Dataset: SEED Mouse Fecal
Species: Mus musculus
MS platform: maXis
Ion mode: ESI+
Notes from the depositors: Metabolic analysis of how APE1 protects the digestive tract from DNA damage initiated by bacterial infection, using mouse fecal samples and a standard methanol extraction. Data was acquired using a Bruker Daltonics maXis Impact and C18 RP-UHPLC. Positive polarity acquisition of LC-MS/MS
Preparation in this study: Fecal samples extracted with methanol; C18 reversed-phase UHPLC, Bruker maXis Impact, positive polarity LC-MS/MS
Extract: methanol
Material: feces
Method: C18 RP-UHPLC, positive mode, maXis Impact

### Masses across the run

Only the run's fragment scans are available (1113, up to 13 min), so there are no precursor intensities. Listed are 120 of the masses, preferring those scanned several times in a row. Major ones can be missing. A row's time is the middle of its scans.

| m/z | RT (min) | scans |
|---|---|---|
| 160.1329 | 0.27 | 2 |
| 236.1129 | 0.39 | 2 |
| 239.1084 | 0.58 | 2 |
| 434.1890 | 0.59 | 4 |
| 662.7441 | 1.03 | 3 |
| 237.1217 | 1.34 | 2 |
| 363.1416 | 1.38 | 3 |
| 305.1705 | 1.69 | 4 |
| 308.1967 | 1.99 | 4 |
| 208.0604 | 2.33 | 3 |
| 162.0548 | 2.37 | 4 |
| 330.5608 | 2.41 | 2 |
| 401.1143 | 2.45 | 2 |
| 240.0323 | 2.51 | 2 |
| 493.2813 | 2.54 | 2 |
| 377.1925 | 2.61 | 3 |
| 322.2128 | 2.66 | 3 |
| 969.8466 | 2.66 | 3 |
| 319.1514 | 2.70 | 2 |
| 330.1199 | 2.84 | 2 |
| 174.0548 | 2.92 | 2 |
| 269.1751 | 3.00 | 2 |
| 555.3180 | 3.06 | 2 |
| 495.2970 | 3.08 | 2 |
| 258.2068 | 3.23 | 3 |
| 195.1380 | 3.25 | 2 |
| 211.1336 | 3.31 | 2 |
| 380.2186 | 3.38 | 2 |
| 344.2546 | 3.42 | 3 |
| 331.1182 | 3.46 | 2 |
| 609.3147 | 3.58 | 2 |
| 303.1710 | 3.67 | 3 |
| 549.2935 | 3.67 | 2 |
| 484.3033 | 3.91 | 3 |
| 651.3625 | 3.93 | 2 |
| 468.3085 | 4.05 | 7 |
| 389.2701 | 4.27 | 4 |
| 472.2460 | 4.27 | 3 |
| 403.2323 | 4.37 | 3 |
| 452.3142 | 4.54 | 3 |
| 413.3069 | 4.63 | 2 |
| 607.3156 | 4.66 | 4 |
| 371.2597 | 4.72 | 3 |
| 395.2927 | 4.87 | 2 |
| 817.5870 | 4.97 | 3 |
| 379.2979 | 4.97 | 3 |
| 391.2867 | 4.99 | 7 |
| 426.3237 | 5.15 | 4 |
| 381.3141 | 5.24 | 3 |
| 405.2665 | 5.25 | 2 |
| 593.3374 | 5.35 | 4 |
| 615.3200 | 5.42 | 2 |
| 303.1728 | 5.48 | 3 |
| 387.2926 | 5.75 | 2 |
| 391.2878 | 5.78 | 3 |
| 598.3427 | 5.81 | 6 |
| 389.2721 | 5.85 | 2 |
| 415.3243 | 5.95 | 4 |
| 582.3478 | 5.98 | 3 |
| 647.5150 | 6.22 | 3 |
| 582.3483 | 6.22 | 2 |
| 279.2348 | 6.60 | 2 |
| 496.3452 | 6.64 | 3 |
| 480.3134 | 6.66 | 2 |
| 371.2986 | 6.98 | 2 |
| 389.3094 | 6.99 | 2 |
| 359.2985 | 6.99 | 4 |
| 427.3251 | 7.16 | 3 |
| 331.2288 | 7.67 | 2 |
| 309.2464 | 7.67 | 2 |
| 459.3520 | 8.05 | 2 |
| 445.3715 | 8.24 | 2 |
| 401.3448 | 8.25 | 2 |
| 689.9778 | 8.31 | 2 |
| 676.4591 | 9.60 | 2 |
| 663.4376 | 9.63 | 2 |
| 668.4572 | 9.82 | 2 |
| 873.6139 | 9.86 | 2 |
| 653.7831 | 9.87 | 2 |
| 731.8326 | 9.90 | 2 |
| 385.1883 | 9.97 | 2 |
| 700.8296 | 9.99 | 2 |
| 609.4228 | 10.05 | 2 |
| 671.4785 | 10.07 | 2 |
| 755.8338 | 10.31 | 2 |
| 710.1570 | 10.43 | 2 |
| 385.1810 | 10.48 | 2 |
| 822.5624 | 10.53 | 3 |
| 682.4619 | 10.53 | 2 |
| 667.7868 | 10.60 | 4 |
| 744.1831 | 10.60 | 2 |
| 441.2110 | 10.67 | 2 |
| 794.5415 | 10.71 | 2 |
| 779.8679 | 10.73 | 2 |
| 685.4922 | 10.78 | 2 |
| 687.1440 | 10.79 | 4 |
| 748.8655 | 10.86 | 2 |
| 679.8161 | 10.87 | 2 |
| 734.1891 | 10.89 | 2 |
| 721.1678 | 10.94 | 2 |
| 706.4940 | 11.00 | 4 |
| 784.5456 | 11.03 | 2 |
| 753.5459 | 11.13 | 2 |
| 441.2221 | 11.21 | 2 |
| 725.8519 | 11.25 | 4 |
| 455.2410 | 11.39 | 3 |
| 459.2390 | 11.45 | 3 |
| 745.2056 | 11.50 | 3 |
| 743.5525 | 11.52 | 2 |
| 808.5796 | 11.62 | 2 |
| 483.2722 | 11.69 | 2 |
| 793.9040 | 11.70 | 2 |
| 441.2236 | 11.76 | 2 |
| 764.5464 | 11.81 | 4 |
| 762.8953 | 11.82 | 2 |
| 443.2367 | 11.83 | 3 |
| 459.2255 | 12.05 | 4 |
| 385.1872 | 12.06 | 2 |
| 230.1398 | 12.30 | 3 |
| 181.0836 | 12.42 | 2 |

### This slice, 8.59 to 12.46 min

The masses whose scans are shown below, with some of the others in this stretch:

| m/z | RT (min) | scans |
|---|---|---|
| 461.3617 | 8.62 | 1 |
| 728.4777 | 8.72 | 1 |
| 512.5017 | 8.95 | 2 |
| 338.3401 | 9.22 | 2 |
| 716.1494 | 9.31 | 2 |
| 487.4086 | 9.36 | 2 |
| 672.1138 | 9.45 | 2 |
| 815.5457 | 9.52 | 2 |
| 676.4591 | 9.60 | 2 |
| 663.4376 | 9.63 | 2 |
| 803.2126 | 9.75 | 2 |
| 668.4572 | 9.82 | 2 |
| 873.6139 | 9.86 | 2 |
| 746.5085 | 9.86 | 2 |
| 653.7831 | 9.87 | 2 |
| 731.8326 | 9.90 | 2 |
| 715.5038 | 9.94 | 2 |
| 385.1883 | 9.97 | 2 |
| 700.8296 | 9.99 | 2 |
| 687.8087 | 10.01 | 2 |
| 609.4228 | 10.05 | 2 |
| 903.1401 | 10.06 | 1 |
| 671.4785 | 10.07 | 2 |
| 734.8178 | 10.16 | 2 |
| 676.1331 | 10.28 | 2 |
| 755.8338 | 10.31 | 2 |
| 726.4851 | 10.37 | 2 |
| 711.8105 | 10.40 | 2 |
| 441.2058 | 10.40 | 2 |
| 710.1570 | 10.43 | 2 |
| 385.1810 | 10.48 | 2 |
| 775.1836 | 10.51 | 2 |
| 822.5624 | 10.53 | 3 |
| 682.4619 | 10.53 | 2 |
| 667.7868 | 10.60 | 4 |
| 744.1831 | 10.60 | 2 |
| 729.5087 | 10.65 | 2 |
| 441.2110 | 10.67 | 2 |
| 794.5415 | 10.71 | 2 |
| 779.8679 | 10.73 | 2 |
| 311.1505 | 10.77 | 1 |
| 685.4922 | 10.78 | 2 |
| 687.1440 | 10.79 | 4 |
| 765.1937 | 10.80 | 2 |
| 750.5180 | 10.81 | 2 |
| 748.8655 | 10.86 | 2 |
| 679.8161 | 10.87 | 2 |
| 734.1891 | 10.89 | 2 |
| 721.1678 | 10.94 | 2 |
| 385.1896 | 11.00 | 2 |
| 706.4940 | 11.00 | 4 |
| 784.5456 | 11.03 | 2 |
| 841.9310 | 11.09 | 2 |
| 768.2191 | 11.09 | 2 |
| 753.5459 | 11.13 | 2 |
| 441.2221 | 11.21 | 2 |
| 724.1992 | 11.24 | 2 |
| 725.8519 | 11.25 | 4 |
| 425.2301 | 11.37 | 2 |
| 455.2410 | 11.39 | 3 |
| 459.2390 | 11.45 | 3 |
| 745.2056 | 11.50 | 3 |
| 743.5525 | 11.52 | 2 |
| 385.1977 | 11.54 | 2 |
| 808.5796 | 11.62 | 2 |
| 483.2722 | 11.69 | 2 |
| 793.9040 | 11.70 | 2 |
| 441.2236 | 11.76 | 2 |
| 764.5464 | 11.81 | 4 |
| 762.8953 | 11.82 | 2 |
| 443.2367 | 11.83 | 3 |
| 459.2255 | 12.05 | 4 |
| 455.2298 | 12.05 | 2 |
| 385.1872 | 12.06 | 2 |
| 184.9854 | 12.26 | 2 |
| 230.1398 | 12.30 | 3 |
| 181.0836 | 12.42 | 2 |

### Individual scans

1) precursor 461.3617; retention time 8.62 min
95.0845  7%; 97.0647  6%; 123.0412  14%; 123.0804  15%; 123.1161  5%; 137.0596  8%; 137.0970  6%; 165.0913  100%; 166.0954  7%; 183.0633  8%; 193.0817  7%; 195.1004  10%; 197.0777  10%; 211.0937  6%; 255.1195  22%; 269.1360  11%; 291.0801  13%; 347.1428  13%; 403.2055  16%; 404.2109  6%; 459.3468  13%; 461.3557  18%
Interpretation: Tentatively 13'-carboxy-alpha-tocopherol, Cc1c(C)c2c(c(C)c1O)CCC(C)(CCCC(C)CCCC(C)CCCC(C)C(=O)O)O2 or a related isomer (C29H48O4, [M+H]+). Estimated probability 0.67.
Peak formulas, by exact mass:
- 195.1004 = C11H15O3+
- 165.0913 = C10H13O2+
- 137.0970 = C9H13O+
- 137.0596 = C8H9O2+
- 123.1161 = C9H15+
- 123.0804 = C8H11O+
- 97.0647 = C6H9O+
- 95.0845 = C7H11+

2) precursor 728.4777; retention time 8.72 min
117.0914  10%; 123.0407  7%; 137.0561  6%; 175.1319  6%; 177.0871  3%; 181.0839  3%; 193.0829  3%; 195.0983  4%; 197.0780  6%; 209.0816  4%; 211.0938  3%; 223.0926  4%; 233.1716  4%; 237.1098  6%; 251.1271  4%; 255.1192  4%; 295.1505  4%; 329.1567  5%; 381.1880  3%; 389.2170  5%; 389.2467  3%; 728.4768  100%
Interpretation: Not annotated.

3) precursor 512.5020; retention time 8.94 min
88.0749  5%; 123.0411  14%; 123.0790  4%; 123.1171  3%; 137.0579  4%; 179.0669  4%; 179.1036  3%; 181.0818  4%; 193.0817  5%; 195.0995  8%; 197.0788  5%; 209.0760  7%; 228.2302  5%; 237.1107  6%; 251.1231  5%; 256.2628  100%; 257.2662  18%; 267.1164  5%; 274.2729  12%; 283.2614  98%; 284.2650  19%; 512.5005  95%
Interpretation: Best ion formula, uncertain: C32H66NO3+. A better scan would help confirm this. Estimated probability 0.67.
Peak formulas, by exact mass:
- 512.5005 = C32H66NO3+ (precursor)
- 283.2614 = C18H35O2+
- 274.2729 = C16H36NO2+
- 256.2628 = C16H34NO+
- 123.0790 = C8H11O+
- 88.0749 = C4H10NO+

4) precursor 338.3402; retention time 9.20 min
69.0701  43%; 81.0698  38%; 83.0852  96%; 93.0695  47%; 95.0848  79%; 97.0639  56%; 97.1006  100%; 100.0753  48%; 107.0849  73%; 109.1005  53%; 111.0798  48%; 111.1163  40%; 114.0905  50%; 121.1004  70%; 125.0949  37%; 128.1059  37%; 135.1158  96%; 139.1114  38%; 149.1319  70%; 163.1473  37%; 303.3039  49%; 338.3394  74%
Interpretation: C22H44NO+; most likely C22H43NO as [M+H]+. No structure assigned. Estimated probability 0.97.
Peak formulas, by exact mass:
- 338.3394 = C22H44NO+ (precursor)
- 303.3039 = C22H39+
- 163.1473 = C12H19+
- 149.1319 = C11H17+
- 139.1114 = C9H15O+
- 135.1158 = C10H15+
- 128.1059 = C7H14NO+
- 125.0949 = C8H13O+
- 121.1004 = C9H13+
- 114.0905 = C6H12NO+
- 111.1163 = C8H15+
- 111.0798 = C7H11O+
- 109.1005 = C8H13+
- 107.0849 = C8H11+
- 100.0753 = C5H10NO+
- 97.1006 = C7H13+
- 97.0639 = C6H9O+
- 95.0848 = C7H11+
- 93.0695 = C7H9+
- 83.0852 = C6H11+
- 81.0698 = C6H9+
- 69.0701 = C5H9+

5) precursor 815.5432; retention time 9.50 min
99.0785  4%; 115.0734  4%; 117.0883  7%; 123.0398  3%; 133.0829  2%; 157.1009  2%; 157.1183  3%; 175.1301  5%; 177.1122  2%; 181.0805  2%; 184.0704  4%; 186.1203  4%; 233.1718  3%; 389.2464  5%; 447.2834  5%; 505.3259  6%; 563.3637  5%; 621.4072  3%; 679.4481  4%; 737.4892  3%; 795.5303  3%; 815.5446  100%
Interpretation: Losses from the precursor: HF to 795.5303, C6H6 to 737.4892.

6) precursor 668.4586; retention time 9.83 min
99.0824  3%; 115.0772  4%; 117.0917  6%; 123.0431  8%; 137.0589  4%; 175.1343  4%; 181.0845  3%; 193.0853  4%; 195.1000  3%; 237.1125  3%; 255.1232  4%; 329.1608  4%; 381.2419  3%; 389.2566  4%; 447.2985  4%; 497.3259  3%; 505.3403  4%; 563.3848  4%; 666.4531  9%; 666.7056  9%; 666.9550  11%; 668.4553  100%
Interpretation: Small ions: 99.0824 C6H11O+.

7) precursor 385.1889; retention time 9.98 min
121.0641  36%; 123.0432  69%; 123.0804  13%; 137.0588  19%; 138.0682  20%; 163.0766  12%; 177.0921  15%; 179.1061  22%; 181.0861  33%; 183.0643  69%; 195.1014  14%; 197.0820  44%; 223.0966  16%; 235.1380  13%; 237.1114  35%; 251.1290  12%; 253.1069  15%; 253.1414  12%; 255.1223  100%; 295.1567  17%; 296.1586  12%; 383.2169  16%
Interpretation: Best ion formula, uncertain: C17H30NaO8+. Estimated probability 0.60.
Peak formulas, by exact mass:
- 295.1567 = C16H23O5+
- 253.1414 = C12H22NaO4+
- 253.1069 = C11H18NaO5+
- 237.1114 = C11H18NaO4+
- 223.0966 = C10H16NaO4+
- 197.0820 = C10H13O4+
- 177.0921 = C11H13O2+
- 163.0766 = C10H11O2+

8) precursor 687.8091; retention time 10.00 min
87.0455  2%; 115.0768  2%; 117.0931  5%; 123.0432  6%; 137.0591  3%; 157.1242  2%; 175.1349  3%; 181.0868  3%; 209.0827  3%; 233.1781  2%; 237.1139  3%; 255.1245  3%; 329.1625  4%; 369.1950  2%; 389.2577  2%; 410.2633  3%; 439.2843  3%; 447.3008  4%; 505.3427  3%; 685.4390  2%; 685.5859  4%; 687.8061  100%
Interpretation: Small ions: 117.0931 C6H13O2+, 87.0455 C4H7O2+.

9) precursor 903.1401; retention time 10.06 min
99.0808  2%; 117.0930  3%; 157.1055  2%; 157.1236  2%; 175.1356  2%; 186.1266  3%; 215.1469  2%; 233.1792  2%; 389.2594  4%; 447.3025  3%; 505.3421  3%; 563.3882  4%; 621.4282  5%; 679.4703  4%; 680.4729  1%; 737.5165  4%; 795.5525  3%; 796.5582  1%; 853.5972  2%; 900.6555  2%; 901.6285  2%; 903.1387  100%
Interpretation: Small ions: 117.0930 C6H13O2+.

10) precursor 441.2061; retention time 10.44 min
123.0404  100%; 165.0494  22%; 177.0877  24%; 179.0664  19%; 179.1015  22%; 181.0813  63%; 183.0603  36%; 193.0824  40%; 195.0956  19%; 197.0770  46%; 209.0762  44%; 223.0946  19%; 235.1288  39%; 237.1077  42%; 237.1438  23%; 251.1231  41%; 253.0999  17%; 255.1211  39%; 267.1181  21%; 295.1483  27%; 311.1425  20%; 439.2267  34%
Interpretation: C20H34NaO9+; most likely C20H34O9 as [M+Na]+. No structure assigned. A better scan would help confirm this. Estimated probability 0.80.
Peak formulas, by exact mass:
- 267.1181 = C12H20NaO5+
- 237.1077 = C11H18NaO4+
- 235.1288 = C12H20NaO3+
- 197.0770 = C8H14NaO4+
- 193.0824 = C9H14NaO3+
- 179.0664 = C8H12NaO3+
- 177.0877 = C9H14NaO2+

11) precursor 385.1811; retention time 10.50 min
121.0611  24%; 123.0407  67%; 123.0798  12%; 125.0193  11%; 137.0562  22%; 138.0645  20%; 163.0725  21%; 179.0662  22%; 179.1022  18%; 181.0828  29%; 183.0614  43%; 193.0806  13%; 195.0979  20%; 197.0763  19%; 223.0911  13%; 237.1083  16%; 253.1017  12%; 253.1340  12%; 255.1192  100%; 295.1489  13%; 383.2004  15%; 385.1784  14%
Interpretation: Best ion formula, uncertain: C17H30NaO8+. Estimated probability 0.60.
Peak formulas, by exact mass:
- 255.1192 = C11H20NaO5+
- 237.1083 = C11H18NaO4+
- 195.0979 = C9H16NaO3+
- 183.0614 = C7H12NaO4+
- 181.0828 = C8H14NaO3+
- 163.0725 = C8H12NaO2+
- 137.0562 = C6H10NaO2+
- 121.0611 = C6H10NaO+

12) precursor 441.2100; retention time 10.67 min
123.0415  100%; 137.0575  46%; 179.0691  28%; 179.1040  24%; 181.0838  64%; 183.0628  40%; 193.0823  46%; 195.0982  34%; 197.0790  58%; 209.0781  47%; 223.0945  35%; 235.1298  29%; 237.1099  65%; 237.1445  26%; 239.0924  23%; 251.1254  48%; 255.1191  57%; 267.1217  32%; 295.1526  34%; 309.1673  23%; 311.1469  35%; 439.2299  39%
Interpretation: Best ion formula, uncertain: C20H34NaO9+. A better scan would help confirm this. Estimated probability 0.72.
Peak formulas, by exact mass:
- 309.1673 = C15H26NaO5+
- 295.1526 = C14H24NaO5+
- 255.1191 = C11H20NaO5+
- 251.1254 = C12H20NaO4+
- 237.1445 = C12H22NaO3+
- 237.1099 = C11H18NaO4+
- 235.1298 = C12H20NaO3+
- 223.0945 = C10H16NaO4+
- 209.0781 = C9H14NaO4+
- 197.0790 = C8H14NaO4+
- 195.0982 = C9H16NaO3+
- 193.0823 = C9H14NaO3+
- 183.0628 = C7H12NaO4+
- 181.0838 = C8H14NaO3+
- 179.1040 = C9H16NaO2+
- 137.0575 = C6H10NaO2+

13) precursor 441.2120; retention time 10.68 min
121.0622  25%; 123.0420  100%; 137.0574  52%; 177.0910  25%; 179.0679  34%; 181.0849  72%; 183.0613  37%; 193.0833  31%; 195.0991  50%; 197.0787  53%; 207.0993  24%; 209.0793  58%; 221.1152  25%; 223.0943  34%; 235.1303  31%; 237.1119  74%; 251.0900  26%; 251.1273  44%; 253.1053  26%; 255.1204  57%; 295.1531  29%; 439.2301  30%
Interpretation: Best ion formula, uncertain: C20H34NaO9+. A better scan would help confirm this. Estimated probability 0.57.
Peak formulas, by exact mass:
- 295.1531 = C14H24NaO5+
- 255.1204 = C11H20NaO5+
- 251.0900 = C11H16NaO5+
- 235.1303 = C12H20NaO3+
- 223.0943 = C10H16NaO4+
- 221.1152 = C11H18NaO3+
- 207.0993 = C10H16NaO3+
- 197.0787 = C8H14NaO4+
- 195.0991 = C9H16NaO3+
- 193.0833 = C9H14NaO3+
- 183.0613 = C7H12NaO4+
- 179.0679 = C8H12NaO3+
- 137.0574 = C6H10NaO2+
- 121.0622 = C6H10NaO+

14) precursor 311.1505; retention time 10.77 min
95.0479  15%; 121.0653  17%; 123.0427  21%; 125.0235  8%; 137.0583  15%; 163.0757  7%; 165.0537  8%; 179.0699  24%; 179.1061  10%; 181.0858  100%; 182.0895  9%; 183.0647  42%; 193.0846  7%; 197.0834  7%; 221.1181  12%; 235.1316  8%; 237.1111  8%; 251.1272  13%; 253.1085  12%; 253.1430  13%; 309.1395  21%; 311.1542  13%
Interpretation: Ranked ion formulas (unconfirmed): C16H23O6+, score 0.64. If right, neutral C16H22O6, [M+H]+. If C16H23O6+: assigned ions: 253.1430 C14H21O4+, 253.1085 C13H17O5+, 251.1272 C14H19O4+, 237.1111 C13H17O4+, 235.1316 C14H19O3+, 221.1181 C13H17O3+, 197.0834 C10H13O4+, 193.0846 C11H13O3+, 183.0647 C9H11O4+, 181.0858 C10H13O3+, 179.1061 C11H15O2+, 179.0699 C10H11O3+, 165.0537 C9H9O3+, 163.0757 C10H11O2+, 137.0583 C8H9O2+, 125.0235 C6H5O3+, 121.0653 C8H9O+, 95.0479 C6H7O+. Losses from the precursor: C2H4O2 to 251.1272.

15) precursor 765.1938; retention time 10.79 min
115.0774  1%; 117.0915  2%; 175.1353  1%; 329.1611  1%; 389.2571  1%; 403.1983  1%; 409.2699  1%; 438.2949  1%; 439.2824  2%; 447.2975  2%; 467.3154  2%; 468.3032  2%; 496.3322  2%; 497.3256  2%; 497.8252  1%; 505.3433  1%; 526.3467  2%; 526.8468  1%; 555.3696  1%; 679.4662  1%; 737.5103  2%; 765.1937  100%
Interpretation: Best ion formula, uncertain: C32H38NaO20+. A better scan would help confirm this.

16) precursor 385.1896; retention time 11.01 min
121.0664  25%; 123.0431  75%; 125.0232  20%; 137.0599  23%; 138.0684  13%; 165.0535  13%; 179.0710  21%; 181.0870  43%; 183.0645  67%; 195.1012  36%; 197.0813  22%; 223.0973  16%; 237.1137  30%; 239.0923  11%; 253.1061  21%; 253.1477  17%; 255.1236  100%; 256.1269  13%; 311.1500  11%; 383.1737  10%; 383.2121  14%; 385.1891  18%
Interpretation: Likely calcium adduct ion: CaC17H33N2O3S+. Estimated probability 0.59.

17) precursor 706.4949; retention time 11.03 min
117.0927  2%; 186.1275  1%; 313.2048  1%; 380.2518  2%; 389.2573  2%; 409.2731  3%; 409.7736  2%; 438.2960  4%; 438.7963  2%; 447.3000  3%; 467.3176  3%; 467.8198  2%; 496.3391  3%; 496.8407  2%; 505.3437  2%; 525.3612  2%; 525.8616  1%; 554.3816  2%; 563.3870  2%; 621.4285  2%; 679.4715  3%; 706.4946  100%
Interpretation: Ranked ion formulas (unconfirmed): C40H68NO9+, score 0.10.

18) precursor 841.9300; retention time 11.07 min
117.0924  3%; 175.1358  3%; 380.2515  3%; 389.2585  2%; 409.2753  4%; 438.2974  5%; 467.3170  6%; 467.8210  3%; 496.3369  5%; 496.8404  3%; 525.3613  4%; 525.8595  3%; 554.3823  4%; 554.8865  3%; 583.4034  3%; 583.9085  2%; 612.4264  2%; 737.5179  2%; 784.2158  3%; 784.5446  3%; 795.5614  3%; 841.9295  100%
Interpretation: Unknown.

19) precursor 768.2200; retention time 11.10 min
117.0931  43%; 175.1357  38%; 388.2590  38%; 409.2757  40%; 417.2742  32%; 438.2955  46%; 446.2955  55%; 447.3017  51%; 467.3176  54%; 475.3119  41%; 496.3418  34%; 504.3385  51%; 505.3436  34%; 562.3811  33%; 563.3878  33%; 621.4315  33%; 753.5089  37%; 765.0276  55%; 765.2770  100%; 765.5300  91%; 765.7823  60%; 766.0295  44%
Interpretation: Small ions: 117.0931 C6H13O2+.

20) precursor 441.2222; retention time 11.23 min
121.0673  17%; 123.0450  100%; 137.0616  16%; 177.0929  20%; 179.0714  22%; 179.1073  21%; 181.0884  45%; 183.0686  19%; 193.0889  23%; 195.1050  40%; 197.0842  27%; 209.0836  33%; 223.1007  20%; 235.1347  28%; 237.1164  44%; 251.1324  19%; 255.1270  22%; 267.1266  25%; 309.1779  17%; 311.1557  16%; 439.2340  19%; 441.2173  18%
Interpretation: Ranked ion formulas (unconfirmed): C25H33N2O3S+, score 0.09. Losses from the precursor: C5H8O4 to 309.1779.

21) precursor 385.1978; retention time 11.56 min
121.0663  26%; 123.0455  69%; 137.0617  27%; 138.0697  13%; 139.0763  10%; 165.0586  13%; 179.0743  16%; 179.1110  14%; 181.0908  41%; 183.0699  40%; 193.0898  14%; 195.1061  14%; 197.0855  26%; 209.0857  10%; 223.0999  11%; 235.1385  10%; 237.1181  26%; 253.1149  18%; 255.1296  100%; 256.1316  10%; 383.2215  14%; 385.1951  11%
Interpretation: Ranked ion formulas (unconfirmed): C22H29N2O2S+, score 0.10.

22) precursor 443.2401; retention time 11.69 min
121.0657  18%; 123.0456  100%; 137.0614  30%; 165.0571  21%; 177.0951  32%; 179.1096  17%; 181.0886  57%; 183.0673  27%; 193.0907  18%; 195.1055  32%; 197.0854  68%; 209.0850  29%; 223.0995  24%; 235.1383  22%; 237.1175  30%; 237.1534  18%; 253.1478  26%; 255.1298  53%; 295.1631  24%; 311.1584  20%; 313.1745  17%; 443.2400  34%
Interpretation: Ranked ion formulas (unconfirmed): C25H35N2O3S+, score 0.08.

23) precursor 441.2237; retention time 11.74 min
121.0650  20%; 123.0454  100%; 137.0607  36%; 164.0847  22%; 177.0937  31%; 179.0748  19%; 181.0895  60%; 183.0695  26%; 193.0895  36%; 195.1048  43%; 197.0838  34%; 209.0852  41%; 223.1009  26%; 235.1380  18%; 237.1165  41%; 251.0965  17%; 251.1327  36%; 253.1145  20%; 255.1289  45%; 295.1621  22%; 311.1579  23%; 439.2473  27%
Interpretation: Ranked ion formulas (unconfirmed): C25H33N2O3S+, score 0.09. Losses from the precursor: C6H10O4 to 295.1621.

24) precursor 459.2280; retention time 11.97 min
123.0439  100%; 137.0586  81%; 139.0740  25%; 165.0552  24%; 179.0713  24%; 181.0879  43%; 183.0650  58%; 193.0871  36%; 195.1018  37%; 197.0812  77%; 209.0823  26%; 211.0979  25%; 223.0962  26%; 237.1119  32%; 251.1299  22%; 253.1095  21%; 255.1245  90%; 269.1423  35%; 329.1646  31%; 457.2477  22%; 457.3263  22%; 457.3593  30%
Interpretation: Ranked ion formulas (unconfirmed): C22H35O10+, score 0.12.

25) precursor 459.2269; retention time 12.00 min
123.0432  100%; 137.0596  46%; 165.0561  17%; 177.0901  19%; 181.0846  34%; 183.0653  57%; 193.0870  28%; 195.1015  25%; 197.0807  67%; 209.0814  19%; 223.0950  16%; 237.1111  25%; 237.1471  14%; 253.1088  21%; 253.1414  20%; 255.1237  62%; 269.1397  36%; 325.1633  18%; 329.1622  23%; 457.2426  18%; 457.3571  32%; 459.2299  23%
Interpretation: Best ion formula, uncertain: C20H36NaO10+. This ion alone may not settle the call. Estimated probability 0.56.
Peak formulas, by exact mass:
- 329.1622 = C16H25O7+
- 193.0870 = C11H13O3+
- 165.0561 = C9H9O3+

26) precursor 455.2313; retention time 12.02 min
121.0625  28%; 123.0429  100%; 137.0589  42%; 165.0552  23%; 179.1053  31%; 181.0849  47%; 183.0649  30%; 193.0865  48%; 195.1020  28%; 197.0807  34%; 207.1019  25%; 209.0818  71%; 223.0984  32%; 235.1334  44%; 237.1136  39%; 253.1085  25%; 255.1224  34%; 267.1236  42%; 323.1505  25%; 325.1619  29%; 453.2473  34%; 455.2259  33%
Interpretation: Best ion formula, uncertain: C21H36NaO9+. A better scan would help confirm this. Estimated probability 0.76.
Peak formulas, by exact mass:
- 455.2259 = C21H36NaO9+ (precursor)
- 323.1505 = C15H24NaO6+
- 237.1136 = C13H17O4+
- 223.0984 = C12H15O4+
- 209.0818 = C11H13O4+
- 165.0552 = C9H9O3+
- 121.0625 = C6H10NaO+

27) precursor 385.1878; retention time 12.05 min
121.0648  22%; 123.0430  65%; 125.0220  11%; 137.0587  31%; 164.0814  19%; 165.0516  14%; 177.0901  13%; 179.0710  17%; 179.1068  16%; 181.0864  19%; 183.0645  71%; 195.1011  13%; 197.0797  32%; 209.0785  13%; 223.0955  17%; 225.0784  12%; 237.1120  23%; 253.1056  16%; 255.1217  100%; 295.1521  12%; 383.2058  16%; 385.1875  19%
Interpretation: Best ion formula, uncertain: C17H30NaO8+. Estimated probability 0.60.
Peak formulas, by exact mass:
- 385.1875 = C17H30NaO8+ (precursor)
- 253.1056 = C11H18NaO5+
- 237.1120 = C11H18NaO4+
- 223.0955 = C10H16NaO4+
- 209.0785 = C9H14NaO4+
- 181.0864 = C10H13O3+
- 179.0710 = C10H11O3+
- 165.0516 = C7H10NaO3+
- 121.0648 = C8H9O+

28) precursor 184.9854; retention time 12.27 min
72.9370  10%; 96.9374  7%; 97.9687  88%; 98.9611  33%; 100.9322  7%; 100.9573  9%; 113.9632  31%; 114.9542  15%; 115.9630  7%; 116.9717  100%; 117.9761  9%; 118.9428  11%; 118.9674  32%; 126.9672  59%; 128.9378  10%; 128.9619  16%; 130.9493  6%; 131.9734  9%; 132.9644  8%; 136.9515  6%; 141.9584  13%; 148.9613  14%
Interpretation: Likely inorganic or metal-containing ion. Estimated probability 0.80.

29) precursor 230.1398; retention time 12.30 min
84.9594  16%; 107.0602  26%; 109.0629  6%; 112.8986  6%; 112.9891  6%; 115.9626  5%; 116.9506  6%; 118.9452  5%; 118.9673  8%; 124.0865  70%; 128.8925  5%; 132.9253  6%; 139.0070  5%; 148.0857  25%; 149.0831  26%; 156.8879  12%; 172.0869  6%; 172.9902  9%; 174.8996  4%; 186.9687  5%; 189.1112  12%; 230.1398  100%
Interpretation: Best ion formula, uncertain: C12H16N5+. Estimated probability 0.90.
Peak formulas, by exact mass:
- 230.1398 = C12H16N5+ (precursor)
- 172.0869 = C10H10N3+
- 149.0831 = C7H9N4+
- 148.0857 = C8H10N3+
- 124.0865 = C6H10N3+
- 107.0602 = C6H7N2+

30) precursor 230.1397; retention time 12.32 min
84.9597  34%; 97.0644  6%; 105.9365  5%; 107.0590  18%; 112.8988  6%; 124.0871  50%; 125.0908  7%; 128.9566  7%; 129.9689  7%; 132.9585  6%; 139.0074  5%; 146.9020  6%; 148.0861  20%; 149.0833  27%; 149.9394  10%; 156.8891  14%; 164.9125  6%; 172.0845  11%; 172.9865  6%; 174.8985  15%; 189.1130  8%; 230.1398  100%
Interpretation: Best ion formula, uncertain: C12H16N5+. A better scan would help confirm this.

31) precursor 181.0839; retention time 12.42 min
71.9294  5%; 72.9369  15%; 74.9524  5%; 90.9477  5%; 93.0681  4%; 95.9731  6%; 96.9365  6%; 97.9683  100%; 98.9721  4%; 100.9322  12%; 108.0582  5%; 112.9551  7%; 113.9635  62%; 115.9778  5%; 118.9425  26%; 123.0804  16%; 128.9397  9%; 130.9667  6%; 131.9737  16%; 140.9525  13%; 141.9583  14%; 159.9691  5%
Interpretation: Likely inorganic or metal-containing ion. Estimated probability 0.80.

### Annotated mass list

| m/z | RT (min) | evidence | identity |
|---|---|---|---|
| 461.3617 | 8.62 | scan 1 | tentatively 13'-carboxy-alpha-tocopherol or an isomer, C29H48O4 [M+H]+ |
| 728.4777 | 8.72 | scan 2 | not assigned |
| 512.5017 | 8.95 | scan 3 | tentatively C32H66NO3+ |
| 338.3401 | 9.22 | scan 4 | probably C22H43NO [M+H]+ |
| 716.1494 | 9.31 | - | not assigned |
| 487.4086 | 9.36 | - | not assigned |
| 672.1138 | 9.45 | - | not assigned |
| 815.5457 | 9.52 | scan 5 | not assigned |
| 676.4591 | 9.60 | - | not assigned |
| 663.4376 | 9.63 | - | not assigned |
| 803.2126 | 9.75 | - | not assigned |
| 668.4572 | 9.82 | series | likely an ethoxylated polymer, one of a series 44.026 Da apart in neutral mass |
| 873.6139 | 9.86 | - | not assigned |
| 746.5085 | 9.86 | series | likely an ethoxylated polymer, one of a series 44.026 Da apart in neutral mass |
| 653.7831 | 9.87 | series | likely an ethoxylated polymer, one of a series 44.026 Da apart in neutral mass |
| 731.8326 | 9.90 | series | likely an ethoxylated polymer, one of a series 44.026 Da apart in neutral mass |
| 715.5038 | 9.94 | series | likely an ethoxylated polymer, one of a series 44.026 Da apart in neutral mass |
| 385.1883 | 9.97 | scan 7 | tentatively C17H30NaO8+ |
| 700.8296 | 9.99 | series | likely an ethoxylated polymer, one of a series 44.026 Da apart in neutral mass |
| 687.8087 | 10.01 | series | likely an ethoxylated polymer, one of a series 44.026 Da apart in neutral mass |
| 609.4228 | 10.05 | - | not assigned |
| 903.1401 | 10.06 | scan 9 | not assigned |
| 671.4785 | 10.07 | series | likely an ethoxylated polymer, one of a series 44.026 Da apart in neutral mass |
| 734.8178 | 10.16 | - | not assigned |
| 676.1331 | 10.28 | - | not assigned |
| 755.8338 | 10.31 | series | likely an ethoxylated polymer, one of a series 44.026 Da apart in neutral mass |
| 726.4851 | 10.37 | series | likely an ethoxylated polymer, one of a series 44.026 Da apart in neutral mass |
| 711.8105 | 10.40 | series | likely an ethoxylated polymer, one of a series 44.026 Da apart in neutral mass |
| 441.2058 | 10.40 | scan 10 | probably C20H34O9 [M+Na]+ |
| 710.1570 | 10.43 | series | likely an ethoxylated polymer, one of a series 44.026 Da apart in neutral mass |
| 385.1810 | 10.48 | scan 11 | tentatively C17H30NaO8+ |
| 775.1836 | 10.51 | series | likely an ethoxylated polymer, one of a series 44.026 Da apart in neutral mass |
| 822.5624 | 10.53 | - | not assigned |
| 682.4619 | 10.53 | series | likely an ethoxylated polymer, one of a series 44.026 Da apart in neutral mass |
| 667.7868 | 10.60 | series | likely an ethoxylated polymer, one of a series 44.026 Da apart in neutral mass |
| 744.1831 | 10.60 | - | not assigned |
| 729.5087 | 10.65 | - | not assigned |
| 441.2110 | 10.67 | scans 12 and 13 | tentatively C20H34NaO9+ |
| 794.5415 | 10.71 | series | likely an ethoxylated polymer, one of a series 44.026 Da apart in neutral mass |
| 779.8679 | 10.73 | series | likely an ethoxylated polymer, one of a series 44.026 Da apart in neutral mass |
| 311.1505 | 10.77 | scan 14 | not assigned |
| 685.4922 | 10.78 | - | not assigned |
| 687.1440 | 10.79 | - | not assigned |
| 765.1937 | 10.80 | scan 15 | tentatively C32H38NaO20+, in a PEG-type series, so probably a contaminant |
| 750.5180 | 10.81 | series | likely an ethoxylated polymer, one of a series 44.026 Da apart in neutral mass |
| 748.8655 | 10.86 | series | likely an ethoxylated polymer, one of a series 44.026 Da apart in neutral mass |
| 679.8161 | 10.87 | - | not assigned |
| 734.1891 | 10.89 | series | likely an ethoxylated polymer, one of a series 44.026 Da apart in neutral mass |
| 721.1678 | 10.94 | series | likely an ethoxylated polymer, one of a series 44.026 Da apart in neutral mass |
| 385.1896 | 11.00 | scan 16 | probably a calcium adduct ion |
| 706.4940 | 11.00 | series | likely an ethoxylated polymer, one of a series 44.026 Da apart in neutral mass |
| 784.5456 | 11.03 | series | likely an ethoxylated polymer, one of a series 44.026 Da apart in neutral mass |
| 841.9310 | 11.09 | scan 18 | not assigned |
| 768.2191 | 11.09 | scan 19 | not assigned |
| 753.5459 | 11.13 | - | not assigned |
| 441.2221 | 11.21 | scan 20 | not assigned |
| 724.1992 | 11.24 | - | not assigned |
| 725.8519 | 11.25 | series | likely an ethoxylated polymer, one of a series 44.026 Da apart in neutral mass |
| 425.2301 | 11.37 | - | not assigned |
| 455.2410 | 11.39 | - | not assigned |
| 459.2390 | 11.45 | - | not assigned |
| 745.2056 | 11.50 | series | likely an ethoxylated polymer, one of a series 44.026 Da apart in neutral mass |
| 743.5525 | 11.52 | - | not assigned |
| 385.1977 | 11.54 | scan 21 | not assigned |
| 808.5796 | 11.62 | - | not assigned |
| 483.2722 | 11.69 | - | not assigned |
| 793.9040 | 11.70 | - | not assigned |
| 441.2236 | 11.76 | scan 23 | not assigned |
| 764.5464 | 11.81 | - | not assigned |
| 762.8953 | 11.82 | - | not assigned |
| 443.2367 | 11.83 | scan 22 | not assigned |
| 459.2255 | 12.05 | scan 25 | tentatively C20H36NaO10+ |
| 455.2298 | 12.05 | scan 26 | tentatively C21H36NaO9+ |
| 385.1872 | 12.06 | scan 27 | tentatively C17H30NaO8+ |
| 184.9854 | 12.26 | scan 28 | probably an inorganic or metal-containing ion |
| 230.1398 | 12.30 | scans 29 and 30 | tentatively C12H16N5+ |
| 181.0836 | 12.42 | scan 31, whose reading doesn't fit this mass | not assigned |